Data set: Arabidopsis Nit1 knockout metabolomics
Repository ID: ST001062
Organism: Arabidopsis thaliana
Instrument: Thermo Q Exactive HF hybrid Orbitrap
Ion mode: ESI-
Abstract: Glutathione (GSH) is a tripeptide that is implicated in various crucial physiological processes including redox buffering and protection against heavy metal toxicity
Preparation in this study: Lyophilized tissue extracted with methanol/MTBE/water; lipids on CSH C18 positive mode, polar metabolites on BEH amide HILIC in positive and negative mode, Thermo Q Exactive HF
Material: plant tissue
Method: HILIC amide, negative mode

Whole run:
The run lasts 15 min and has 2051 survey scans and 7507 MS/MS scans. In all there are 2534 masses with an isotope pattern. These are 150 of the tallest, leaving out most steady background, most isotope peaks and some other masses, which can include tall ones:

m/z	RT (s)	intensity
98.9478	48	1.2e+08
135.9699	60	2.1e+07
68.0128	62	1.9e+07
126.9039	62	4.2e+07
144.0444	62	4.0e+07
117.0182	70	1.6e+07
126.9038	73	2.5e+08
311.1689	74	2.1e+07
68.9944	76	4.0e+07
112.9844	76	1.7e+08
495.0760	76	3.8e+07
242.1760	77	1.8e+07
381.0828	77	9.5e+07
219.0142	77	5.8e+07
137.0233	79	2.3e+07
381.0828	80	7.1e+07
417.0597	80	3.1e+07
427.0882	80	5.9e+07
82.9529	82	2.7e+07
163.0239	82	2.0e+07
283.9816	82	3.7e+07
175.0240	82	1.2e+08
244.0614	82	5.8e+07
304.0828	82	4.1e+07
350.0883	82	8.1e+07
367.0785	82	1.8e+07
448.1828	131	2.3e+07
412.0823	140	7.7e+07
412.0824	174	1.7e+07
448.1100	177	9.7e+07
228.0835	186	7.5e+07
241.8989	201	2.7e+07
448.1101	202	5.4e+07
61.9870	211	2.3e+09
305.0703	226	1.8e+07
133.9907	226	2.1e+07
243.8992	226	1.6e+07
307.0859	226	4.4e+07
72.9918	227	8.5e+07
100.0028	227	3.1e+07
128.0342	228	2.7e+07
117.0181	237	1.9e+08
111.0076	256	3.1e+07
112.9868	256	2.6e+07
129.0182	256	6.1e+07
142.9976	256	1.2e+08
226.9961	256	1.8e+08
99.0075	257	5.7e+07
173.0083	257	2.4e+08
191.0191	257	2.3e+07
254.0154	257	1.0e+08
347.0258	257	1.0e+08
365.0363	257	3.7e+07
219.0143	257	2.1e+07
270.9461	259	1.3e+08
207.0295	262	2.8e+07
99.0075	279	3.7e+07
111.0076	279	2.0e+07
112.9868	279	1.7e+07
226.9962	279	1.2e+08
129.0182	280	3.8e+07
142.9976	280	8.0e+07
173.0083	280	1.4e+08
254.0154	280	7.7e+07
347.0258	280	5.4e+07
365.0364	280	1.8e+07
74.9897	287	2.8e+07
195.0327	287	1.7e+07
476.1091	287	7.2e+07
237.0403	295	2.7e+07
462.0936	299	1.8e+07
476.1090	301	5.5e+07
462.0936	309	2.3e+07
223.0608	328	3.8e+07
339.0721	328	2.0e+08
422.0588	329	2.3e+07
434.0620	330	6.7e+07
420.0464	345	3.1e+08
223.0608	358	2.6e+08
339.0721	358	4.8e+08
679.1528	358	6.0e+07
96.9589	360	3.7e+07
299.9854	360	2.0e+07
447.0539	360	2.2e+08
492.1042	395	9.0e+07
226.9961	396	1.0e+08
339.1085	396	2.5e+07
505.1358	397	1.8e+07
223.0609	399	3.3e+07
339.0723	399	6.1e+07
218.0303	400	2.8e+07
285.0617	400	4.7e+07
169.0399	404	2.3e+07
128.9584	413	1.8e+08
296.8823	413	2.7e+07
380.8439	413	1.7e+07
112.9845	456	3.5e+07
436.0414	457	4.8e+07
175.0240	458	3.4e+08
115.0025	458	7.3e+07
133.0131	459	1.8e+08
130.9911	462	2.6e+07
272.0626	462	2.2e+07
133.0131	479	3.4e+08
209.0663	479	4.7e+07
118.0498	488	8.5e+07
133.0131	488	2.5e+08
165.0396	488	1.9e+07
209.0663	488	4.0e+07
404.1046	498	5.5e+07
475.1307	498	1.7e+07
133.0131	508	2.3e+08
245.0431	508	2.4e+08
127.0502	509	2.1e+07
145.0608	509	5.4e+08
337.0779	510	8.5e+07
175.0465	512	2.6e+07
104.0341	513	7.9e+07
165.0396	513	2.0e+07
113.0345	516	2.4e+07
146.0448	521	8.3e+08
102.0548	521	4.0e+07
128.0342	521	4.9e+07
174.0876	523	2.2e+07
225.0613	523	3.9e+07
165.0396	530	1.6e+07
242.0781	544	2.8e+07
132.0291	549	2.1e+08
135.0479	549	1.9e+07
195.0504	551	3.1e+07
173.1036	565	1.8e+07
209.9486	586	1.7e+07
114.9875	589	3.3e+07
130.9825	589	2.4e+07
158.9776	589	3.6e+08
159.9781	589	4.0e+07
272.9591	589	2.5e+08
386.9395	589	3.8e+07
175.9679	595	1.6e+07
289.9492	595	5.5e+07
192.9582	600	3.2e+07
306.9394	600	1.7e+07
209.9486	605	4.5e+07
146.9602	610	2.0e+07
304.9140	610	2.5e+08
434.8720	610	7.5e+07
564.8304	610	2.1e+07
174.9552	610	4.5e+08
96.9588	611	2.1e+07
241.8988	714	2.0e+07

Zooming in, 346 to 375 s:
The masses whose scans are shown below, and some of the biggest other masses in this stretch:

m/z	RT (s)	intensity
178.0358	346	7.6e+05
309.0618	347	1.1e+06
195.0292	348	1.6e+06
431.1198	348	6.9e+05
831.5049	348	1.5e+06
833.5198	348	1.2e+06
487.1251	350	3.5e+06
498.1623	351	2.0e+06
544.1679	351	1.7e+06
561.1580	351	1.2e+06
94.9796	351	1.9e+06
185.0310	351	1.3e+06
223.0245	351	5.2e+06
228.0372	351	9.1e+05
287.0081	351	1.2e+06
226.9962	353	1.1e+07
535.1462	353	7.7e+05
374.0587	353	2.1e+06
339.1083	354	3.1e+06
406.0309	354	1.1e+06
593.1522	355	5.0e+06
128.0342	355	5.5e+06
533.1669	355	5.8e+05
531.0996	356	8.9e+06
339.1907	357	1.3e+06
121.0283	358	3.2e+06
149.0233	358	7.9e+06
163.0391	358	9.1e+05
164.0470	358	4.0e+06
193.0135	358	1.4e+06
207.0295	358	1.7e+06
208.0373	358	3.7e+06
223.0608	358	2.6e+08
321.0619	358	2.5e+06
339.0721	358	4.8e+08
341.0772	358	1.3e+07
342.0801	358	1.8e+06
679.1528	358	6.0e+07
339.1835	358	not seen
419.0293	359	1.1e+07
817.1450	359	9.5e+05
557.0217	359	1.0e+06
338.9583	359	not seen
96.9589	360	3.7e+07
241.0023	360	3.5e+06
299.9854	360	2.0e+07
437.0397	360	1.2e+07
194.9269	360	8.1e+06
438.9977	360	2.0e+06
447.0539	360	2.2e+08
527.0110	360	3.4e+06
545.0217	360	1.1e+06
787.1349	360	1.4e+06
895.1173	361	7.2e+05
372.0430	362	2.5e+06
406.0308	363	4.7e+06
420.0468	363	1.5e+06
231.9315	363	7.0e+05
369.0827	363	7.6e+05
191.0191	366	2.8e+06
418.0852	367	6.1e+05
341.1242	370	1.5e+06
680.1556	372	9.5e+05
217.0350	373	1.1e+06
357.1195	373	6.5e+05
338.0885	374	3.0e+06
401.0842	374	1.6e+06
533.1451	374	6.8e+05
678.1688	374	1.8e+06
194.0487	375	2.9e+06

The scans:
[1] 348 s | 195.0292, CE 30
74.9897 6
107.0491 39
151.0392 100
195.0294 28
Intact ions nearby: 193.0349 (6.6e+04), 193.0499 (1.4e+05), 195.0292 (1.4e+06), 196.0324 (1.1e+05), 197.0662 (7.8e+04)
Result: Ion formula probably C9H7O5-. (p = 0.58).
Fragment ions:
  107.0491 C7H7O- loss of C2O4
  151.0392 C8H7O3- loss of CO2
  195.0294 C9H7O5- precursor

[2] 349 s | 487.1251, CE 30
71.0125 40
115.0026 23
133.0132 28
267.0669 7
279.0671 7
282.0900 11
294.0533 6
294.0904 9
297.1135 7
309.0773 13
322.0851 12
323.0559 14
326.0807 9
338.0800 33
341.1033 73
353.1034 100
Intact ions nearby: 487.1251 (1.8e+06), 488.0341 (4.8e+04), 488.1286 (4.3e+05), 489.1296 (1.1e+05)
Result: Composition C24H23O11-; not identified further.

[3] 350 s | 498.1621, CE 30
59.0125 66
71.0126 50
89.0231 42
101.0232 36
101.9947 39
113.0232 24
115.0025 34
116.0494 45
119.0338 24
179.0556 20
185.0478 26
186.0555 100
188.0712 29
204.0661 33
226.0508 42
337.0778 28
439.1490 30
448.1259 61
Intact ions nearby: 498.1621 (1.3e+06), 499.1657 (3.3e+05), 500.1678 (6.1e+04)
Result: Likely formula C22H29NO12 ([M-H]-, ion C22H28NO12-). (p = 0.84).
Possible structures for C22H29NO12 [M-H]- (probability):
  COn1cc(CC2(O)C(=O)OC(C(CO)OC3OC(CO)C(O)C(O)C3O)C2O)c2ccccc21: 0.14
  O=C1OC(C(OC2OC(CO)C(O)C(O)C2O)C(O)CO)C(O)C1(O)Cc1c[nH]c2ccccc12 (in silico): 0.04
  other: 0.82
Fragment ions:
  59.0125 C2H3O2-
  71.0126 C3H3O2-
  89.0231 C3H5O3-
  101.0232 C4H5O3-
  113.0232 C5H5O3-
  115.0025 C4H3O4-
  116.0494 C8H6N-
  119.0338 C4H7O4-
  179.0556 C6H11O6-
  185.0478 C11H7NO2-•
  186.0555 C11H8NO2-
  188.0712 C11H10NO2-
  204.0661 C11H10NO3-
  337.0778 C15H15NO8-•

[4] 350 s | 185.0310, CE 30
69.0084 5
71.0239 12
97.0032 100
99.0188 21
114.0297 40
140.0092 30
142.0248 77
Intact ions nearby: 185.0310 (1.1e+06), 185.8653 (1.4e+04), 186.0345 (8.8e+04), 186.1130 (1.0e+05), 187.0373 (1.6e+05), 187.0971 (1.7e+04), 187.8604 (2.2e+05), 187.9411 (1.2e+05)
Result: Ion formula probably C5H5N4O4-. (p = 0.80).
Fragment ions:
  69.0084 C2HN2O- loss of C3H4N2O3
  71.0239 C2H3N2O- loss of C3H2N2O3
  97.0032 C3HN2O2- loss of C2H4N2O2
  99.0188 C3H3N2O2- loss of C2H2N2O2
  114.0297 C3H4N3O2- loss of C2HNO2
  140.0092 C4H2N3O3- loss of CH3NO
  142.0248 C4H4N3O3- loss of HNCO

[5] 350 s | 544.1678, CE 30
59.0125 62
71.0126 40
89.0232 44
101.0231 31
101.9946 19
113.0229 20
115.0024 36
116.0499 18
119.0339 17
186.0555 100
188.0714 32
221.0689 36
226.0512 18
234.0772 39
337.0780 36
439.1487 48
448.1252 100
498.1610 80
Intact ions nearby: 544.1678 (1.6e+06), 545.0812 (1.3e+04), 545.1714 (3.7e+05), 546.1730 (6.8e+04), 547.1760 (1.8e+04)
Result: Comes out with scan 3, and the two masses fit one molecule, C22H29NO12, as [M-H]- there and [M+HCOO]- here. That would make the ion C23H30NO14-.
Fragment ions:
  59.0125 C2H3O2-
  71.0126 C3H3O2-
  89.0232 C3H5O3-
  101.0231 C4H5O3-
  113.0229 C5H5O3-
  115.0024 C4H3O4-
  116.0499 C8H6N-
  119.0339 C4H7O4-
  186.0555 C11H8NO2-
  188.0714 C11H10NO2-
  221.0689 C11H11NO4-•
  337.0780 C15H15NO8-•
  498.1610 C22H28NO12- loss of CH2O2

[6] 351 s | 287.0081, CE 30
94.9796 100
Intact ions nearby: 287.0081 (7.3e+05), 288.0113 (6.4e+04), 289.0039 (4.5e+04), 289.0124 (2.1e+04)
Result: Likely formula C6H10O8S ([M+HCOO]-, ion C7H11O10S-). This ion alone may not settle the call. (p = 0.90).
Fragment ions:
  94.9796 CH3O3S- loss of C6H8O7

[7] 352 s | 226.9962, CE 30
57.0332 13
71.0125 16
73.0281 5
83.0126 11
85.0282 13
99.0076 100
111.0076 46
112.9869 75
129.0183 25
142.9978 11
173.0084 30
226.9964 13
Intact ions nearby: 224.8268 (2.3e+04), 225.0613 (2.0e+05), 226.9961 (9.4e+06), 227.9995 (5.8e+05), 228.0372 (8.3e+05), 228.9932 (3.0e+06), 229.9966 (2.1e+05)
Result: Likely formula C6H9ClO7 ([M-H]-, ion C6H8ClO7-). (p = 0.81).
Possible structures (probability):
  O=C1OC(C(O)CO)C2(O)OC12O as [M+Cl]-: 0.08
  5-[(1S)-1,2-dihydroxyethyl]-4-hydroperoxyoxolane-2,3-dione, O=C1OC(C(O)CO)C(OO)C1=O as [M+Cl]-: 0.07
  5-[(1S)-1,2-dihydroxyethyl]-3,3-dihydroxyoxolane-2,4-dione, O=C1OC(C(O)CO)C(=O)C1(O)O as [M+Cl]-: 0.06
  O=C(O)C(O)C(O)C(Cl)C(O)C(=O)O as [M-H]- (in silico): 0.04
  other: 0.75
Fragment ions:
  57.0332 C3H5O- loss of C3H3ClO6
  71.0125 C3H3O2- loss of C3H5ClO5
  73.0281 C3H5O2- loss of C3H3ClO5
  83.0126 C4H3O2- loss of C2H5ClO5
  85.0282 C4H5O2- loss of C2H3ClO5
  99.0076 C4H3O3- loss of C2H5ClO4
  111.0076 C5H3O3-
  112.9869 C4HO4-
  129.0183 C5H5O4- loss of CH3ClO3
  142.9978 C5H3O5-
  173.0084 C6H5O6-
  226.9964 C6H8ClO7- precursor

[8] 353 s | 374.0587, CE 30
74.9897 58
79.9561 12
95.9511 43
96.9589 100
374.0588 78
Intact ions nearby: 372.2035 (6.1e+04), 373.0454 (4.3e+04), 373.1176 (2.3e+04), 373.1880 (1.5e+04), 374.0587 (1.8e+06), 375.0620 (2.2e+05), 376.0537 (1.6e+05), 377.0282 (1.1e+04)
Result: Ranked ion formulas (unconfirmed): C11H20NO9S2- 0.72. Top candidate: [M-H]- of C11H21NO9S2. Under C11H20NO9S2-: fragments: 96.9589 HO4S-, 74.9897 C2H3OS-. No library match.

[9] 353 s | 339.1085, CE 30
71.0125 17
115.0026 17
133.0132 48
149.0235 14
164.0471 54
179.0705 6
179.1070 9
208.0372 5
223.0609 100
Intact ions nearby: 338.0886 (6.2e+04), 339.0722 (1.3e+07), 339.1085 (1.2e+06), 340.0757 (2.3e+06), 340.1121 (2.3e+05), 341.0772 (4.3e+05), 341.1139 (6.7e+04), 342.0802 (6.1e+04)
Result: Likely formula C16H20O8 ([M-H]-, ion C16H19O8-). (p = 0.83) The spectrum may be mixed.
Fragment ions:
  71.0125 C3H3O2-
  115.0026 C4H3O4-
  133.0132 C4H5O5-
  149.0235 C8H5O3- loss of C8H14O5
  164.0471 C9H8O3-•
  179.0705 C10H11O3- loss of C6H8O5
  179.1070 C11H15O2- loss of C5H4O6
  223.0609 C11H11O5- loss of C5H8O3

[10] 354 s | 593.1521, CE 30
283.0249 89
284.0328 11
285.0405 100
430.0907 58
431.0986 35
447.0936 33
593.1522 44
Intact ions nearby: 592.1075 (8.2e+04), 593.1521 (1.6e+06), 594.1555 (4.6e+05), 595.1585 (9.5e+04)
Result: Tentatively Kaempferol-3-O-glucoside-7-O-rhamnoside, CC1OC(Oc2cc(O)c3c(=O)c(OC4OC(CO)C(O)C(O)C4O)c(-c4ccc(O)cc4)oc3c2)C(O)C(O)C1O or a related isomer (C27H30O15, [M-H]-).

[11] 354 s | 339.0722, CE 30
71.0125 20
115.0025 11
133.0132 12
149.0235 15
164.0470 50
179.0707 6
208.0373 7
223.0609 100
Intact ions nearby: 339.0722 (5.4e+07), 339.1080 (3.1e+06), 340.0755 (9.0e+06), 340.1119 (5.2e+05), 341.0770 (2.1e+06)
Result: Neutral formula C15H16O9 ([M-H]-); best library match Sinapoyl malate, SMILES COc1cc(C=CC(=O)OC(CC(=O)O)C(=O)O)cc(OC)c1O.
Fragment ions:
  71.0125 C3H3O2-
  115.0025 C4H3O4- (*C(CC(=O)O)C(=O)O)
  133.0132 C4H5O5- (*OC(CC(=O)O)C(=O)O)
  149.0235 C8H5O3- loss of C7H10O6
  164.0470 C9H8O3-•
  179.0707 C10H11O3- (*C=Cc1cc(OC)c(O)c(OC)c1)
  223.0609 C11H11O5- (*OC(=O)C=Cc1cc(OC)c(O)c(OC)c1)

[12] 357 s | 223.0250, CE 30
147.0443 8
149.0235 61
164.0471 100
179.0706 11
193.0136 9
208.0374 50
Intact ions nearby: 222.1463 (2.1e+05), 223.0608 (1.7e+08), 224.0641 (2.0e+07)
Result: Likely formula C10H8O6 ([M-H]-, ion C10H7O6-). Some main peaks are unassigned, so the spectrum may be mixed. The spectrum may be mixed.

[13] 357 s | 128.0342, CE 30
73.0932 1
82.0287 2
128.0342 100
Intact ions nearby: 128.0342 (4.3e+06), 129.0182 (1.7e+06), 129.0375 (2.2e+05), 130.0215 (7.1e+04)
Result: Composition C5H6NO3-; not identified further. This scan alone may not settle the call. (p = 0.96).
Fragment ions:
  82.0287 C4H4NO- loss of CH2O2
  128.0342 C5H6NO3- precursor

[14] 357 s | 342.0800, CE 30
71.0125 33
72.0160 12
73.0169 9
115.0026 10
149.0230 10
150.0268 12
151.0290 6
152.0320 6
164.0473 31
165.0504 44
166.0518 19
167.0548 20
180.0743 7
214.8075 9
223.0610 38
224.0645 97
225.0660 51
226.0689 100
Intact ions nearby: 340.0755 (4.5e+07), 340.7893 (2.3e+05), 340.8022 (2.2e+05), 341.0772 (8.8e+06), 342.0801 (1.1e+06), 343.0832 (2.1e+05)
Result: Low-mass fragments fit 115.0026 C4H3O4-, 71.0125 C3H3O2-. Formula: undetermined. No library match.

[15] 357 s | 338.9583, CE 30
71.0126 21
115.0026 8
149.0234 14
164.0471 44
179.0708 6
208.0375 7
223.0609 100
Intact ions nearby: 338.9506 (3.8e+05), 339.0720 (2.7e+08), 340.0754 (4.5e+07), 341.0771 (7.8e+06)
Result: Low-mass fragments fit 115.0026 C4H3O4-, 71.0126 C3H3O2-. Formula: undetermined. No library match.

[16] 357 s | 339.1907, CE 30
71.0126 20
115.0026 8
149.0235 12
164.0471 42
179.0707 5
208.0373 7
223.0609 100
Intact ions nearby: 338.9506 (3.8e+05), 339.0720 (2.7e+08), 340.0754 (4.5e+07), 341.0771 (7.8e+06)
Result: Low-mass fragments fit 115.0026 C4H3O4-, 71.0126 C3H3O2-. Ranked ion formulas (unconfirmed): C17H27N2O5- 0.10. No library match. The spectrum may be mixed.

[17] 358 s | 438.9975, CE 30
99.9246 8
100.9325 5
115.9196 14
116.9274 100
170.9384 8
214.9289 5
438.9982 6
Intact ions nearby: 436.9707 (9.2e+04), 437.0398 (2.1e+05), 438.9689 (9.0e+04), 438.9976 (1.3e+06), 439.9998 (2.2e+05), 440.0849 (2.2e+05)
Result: Likely inorganic or metal-containing ion. (p = 0.80)

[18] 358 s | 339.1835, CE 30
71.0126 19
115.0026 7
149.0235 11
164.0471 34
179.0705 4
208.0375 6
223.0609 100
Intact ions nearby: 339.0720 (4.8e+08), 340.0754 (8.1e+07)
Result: Low-mass fragments fit 115.0026 C4H3O4-, 71.0126 C3H3O2-. Ranked ion formulas (unconfirmed): C15H31O6S- 0.21. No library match.

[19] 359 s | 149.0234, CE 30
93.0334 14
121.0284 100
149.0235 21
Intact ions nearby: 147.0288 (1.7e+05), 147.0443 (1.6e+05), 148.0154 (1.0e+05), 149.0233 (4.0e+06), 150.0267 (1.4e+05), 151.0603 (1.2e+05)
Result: Elutes with scan 11, which has this ion among its fragments, so it may be a piece broken off in the ion source. Going by this scan only: Ion formula probably C8H5O3-. (p = 0.90).
Fragment ions:
  93.0334 C6H5O- loss of C2O2
  121.0284 C7H5O2- loss of CO
  149.0235 C8H5O3- precursor

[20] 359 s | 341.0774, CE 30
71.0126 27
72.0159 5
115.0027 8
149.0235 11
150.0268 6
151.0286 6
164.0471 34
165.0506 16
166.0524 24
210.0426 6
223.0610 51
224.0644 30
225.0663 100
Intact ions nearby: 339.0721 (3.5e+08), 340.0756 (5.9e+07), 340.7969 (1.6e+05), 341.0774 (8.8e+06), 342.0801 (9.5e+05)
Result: Ranked ion formulas (unconfirmed): C17H13N2O6- 0.53. Top candidate: [M-H]- of C17H14N2O6. Under C17H13N2O6-: peaks explained: 225.0663 C13H9N2O2-, 149.0235 C8H5O3-, 115.0027 C4H3O4-, 71.0126 C3H3O2-. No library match.

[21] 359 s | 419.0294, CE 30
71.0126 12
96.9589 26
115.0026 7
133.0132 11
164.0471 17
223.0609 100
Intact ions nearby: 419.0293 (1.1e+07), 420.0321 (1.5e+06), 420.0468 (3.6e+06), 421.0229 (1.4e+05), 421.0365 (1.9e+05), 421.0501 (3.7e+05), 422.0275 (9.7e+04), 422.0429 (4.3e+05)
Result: Likely formula C15H16O12S ([M-H]-, ion C15H15O12S-).

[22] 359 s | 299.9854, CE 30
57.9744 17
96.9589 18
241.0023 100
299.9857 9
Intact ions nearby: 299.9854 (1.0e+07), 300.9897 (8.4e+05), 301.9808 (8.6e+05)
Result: Ion formula probably C7H10NO8S2-.

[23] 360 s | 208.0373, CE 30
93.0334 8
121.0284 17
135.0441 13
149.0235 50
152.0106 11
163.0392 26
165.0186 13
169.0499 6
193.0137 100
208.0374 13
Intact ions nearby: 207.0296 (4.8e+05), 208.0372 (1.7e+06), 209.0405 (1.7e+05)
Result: Ranked ion formulas (unconfirmed): C6H11NO5P- 0.29. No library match.

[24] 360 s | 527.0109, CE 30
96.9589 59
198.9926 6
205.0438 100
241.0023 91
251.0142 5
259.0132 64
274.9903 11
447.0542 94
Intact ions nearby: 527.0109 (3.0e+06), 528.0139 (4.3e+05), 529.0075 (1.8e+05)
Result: Ion formula probably C16H19N2O12S3-. (p = 0.66).
Possible structures for C16H20N2O12S3 [M-H]- (probability):
  (N-Sulfoindol-3-yl)methylglucosinolate, O=S(=O)(O)ON=C(Cc1cn(S(=O)(=O)O)c2ccccc12)SC1OC(CO)C(O)C(O)C1O: 0.11
  O=S(=O)(O)OCC1OC(SC(Cc2c[nH]c3ccccc23)=NOS(=O)(=O)O)C(O)C(O)C1O (in silico): 0.04
  O=S(=O)(O)ON=C(Cc1c[nH]c2ccccc12)SC1OC(CO)C(OS(=O)(=O)O)C(O)C1O (in silico): 0.03
  other: 0.82
Fragment ions:
  96.9589 HO4S-
  241.0023 C9H7NO5S-•

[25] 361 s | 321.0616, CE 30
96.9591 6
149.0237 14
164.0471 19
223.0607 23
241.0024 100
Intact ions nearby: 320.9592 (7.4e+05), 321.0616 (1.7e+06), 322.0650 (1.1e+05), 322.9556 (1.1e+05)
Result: Comes out with scan 11, and the two masses fit one molecule, C15H16O9, as [M-H]- there and [M-H-H2O]- here. So this ion is probably C15H13O8-.

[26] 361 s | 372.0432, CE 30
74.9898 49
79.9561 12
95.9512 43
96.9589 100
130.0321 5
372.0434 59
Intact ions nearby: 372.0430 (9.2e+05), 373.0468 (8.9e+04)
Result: Ranked ion formulas (unconfirmed): C11H18NO9S2- 0.32. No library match.

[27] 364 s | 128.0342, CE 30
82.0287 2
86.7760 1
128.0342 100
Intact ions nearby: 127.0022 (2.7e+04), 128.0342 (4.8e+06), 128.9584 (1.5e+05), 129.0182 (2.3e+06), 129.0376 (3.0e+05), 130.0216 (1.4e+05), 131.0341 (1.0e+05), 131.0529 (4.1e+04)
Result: Composition C5H6NO3-; not identified further. (p = 0.96). Class: Carboxylic acids and derivatives. This scan alone may not settle the call.
Fragment ions:
  82.0287 C4H4NO- loss of CH2O2
  128.0342 C5H6NO3- precursor

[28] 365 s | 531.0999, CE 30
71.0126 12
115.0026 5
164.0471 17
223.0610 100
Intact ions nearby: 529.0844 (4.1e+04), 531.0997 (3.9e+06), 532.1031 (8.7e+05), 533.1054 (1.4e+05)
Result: Low-mass fragments fit 115.0026 C4H3O4-, 71.0126 C3H3O2-. Ranked ion formulas (unconfirmed): C22H27O11S2- 0.50. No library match.

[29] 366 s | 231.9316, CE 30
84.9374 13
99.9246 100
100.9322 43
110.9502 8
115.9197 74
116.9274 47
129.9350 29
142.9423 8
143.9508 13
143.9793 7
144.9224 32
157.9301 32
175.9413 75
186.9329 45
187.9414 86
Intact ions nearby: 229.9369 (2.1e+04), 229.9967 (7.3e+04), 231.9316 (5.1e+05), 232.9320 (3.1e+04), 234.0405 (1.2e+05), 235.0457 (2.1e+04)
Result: Likely inorganic or metal-containing ion. (p = 0.80)

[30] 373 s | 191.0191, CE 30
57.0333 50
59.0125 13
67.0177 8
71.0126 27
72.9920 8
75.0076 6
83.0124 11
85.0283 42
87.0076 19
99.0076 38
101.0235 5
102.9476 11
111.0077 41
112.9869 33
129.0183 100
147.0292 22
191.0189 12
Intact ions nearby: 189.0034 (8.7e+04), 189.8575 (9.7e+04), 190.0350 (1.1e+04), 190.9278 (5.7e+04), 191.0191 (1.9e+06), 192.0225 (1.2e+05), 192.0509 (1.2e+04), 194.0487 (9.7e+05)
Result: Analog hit: Glucuronolactone | O=C1OC(C(=O)CO)C(O)C1O | [M-H]- | delta +15.9949 | +O. That gives C6H8O7 ([M-H]-). Treat the relationship as a lead only.
Fragment ions:
  57.0333 C3H5O- loss of C3H2O6
  59.0125 C2H3O2- loss of C4H4O5
  67.0177 C4H3O- loss of C2H4O6
  71.0126 C3H3O2- loss of C3H4O5
  75.0076 C2H3O3- loss of C4H4O4
  83.0124 C4H3O2- loss of C2H4O5
  85.0283 C4H5O2- loss of C2H2O5
  87.0076 C3H3O3- loss of C3H4O4
  99.0076 C4H3O3- loss of C2H4O4
  101.0235 C4H5O3- loss of C2H2O4
  111.0077 C5H3O3- loss of CH4O4
  129.0183 C5H5O4- loss of CH2O3
  191.0189 C6H7O7- precursor

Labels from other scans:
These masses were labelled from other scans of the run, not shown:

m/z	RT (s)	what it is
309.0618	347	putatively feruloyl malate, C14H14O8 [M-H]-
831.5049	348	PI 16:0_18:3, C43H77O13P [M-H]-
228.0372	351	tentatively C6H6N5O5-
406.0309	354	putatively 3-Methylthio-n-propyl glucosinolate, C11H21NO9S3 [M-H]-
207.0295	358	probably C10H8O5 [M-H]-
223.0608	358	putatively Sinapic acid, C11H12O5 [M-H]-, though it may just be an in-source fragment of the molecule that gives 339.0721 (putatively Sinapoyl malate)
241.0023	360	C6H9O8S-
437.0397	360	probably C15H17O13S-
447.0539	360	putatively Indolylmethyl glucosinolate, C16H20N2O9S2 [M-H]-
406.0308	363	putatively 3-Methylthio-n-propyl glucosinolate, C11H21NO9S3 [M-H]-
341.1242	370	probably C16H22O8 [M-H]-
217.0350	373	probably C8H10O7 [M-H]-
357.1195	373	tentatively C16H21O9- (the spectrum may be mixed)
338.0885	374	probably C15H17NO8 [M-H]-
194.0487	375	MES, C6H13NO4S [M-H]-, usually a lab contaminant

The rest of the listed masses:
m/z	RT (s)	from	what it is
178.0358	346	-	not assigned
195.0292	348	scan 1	tentatively C9H7O5-
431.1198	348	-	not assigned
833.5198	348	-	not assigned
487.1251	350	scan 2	probably C24H23O11-
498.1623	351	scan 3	probably C22H29NO12 [M-H]-
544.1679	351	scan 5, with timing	probably [M+HCOO]- of the molecule that gives 498.1623 (C22H29NO12)
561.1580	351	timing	probably [M+NO3]- of the molecule that gives 498.1623 (C22H29NO12)
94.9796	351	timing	probably an in-source fragment of the molecule that gives 287.0081 (C6H10O8S)
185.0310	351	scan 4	tentatively C5H5N4O4-
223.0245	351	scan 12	probably C10H8O6 [M-H]- (the spectrum may be mixed)
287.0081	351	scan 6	probably C6H10O8S [M+HCOO]-
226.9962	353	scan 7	probably C6H9ClO7 [M-H]-
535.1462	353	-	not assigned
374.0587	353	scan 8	not assigned
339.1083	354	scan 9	probably C16H20O8 [M-H]- (the spectrum may be mixed)
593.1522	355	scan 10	tentatively Kaempferol-3-O-glucoside-7-O-rhamnoside or an isomer, C27H30O15 [M-H]-
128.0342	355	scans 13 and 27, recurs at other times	probably C5H6NO3- (perhaps background, or a peak's tail)
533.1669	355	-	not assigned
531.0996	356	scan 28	not assigned
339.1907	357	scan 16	not assigned
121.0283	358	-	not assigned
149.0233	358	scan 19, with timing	C8H5O3-, probably an in-source fragment of the molecule that gives 339.0721 (putatively Sinapoyl malate)
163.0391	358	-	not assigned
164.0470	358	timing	probably an in-source fragment of the molecule that gives 339.0721 (putatively Sinapoyl malate)
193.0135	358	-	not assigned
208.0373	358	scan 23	not assigned
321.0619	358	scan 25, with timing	probably [M-H-H2O]- of the molecule that gives 339.0721 (putatively Sinapoyl malate)
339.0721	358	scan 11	putatively Sinapoyl malate, C15H16O9 [M-H]-
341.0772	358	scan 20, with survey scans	probably an isotope peak of 339.0721
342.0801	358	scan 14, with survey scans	probably an isotope peak of 339.0721
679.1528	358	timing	probably [2M-H]- of the molecule that gives 339.0721 (putatively Sinapoyl malate)
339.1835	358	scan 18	not assigned
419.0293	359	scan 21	probably C15H16O12S [M-H]-
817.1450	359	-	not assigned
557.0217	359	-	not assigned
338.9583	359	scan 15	not assigned
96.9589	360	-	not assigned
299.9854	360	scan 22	tentatively C7H10NO8S2-
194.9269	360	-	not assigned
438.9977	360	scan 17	probably an inorganic or metal-containing ion
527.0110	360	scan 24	tentatively C16H19N2O12S3-
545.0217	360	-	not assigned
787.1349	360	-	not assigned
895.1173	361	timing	probably [2M-H]- of the molecule that gives 447.0539 (putatively Indolylmethyl glucosinolate)
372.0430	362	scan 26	not assigned
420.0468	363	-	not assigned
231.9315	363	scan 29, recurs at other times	probably an inorganic or metal-containing ion (perhaps background, or a peak's tail)
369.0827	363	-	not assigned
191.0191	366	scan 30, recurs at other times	probably C6H8O7 [M-H]- (perhaps background, or a peak's tail)
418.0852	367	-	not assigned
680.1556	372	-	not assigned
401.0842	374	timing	probably [M+NO3]- of the molecule that gives 338.0885 (C15H17NO8)
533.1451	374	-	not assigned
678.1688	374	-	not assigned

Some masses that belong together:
- At 351 s, 3 masses probably come from one molecule, C22H29NO12: 498.1623 [M-H]-, 544.1679 [M+HCOO]- and 561.1580 [M+NO3]-.
- At 351 s, 2 masses probably come from one molecule, C6H10O8S: 287.0081 [M+HCOO]- and 94.9796 fragment.
- At 358 s, 5 masses probably come from one molecule, putatively Sinapoyl malate (C15H16O9): 339.0721 [M-H]-, 321.0619 [M-H-H2O]-, 679.1528 [2M-H]-, 149.0233 fragment and 164.0470 fragment.
- At 360 s, 2 masses probably come from one molecule, putatively Indolylmethyl glucosinolate (C16H20N2O9S2): 447.0539 [M-H]- and 895.1173 [2M-H]-.
- At 374 s, 2 masses probably come from one molecule, C15H17NO8: 338.0885 [M-H]- and 401.0842 [M+NO3]-.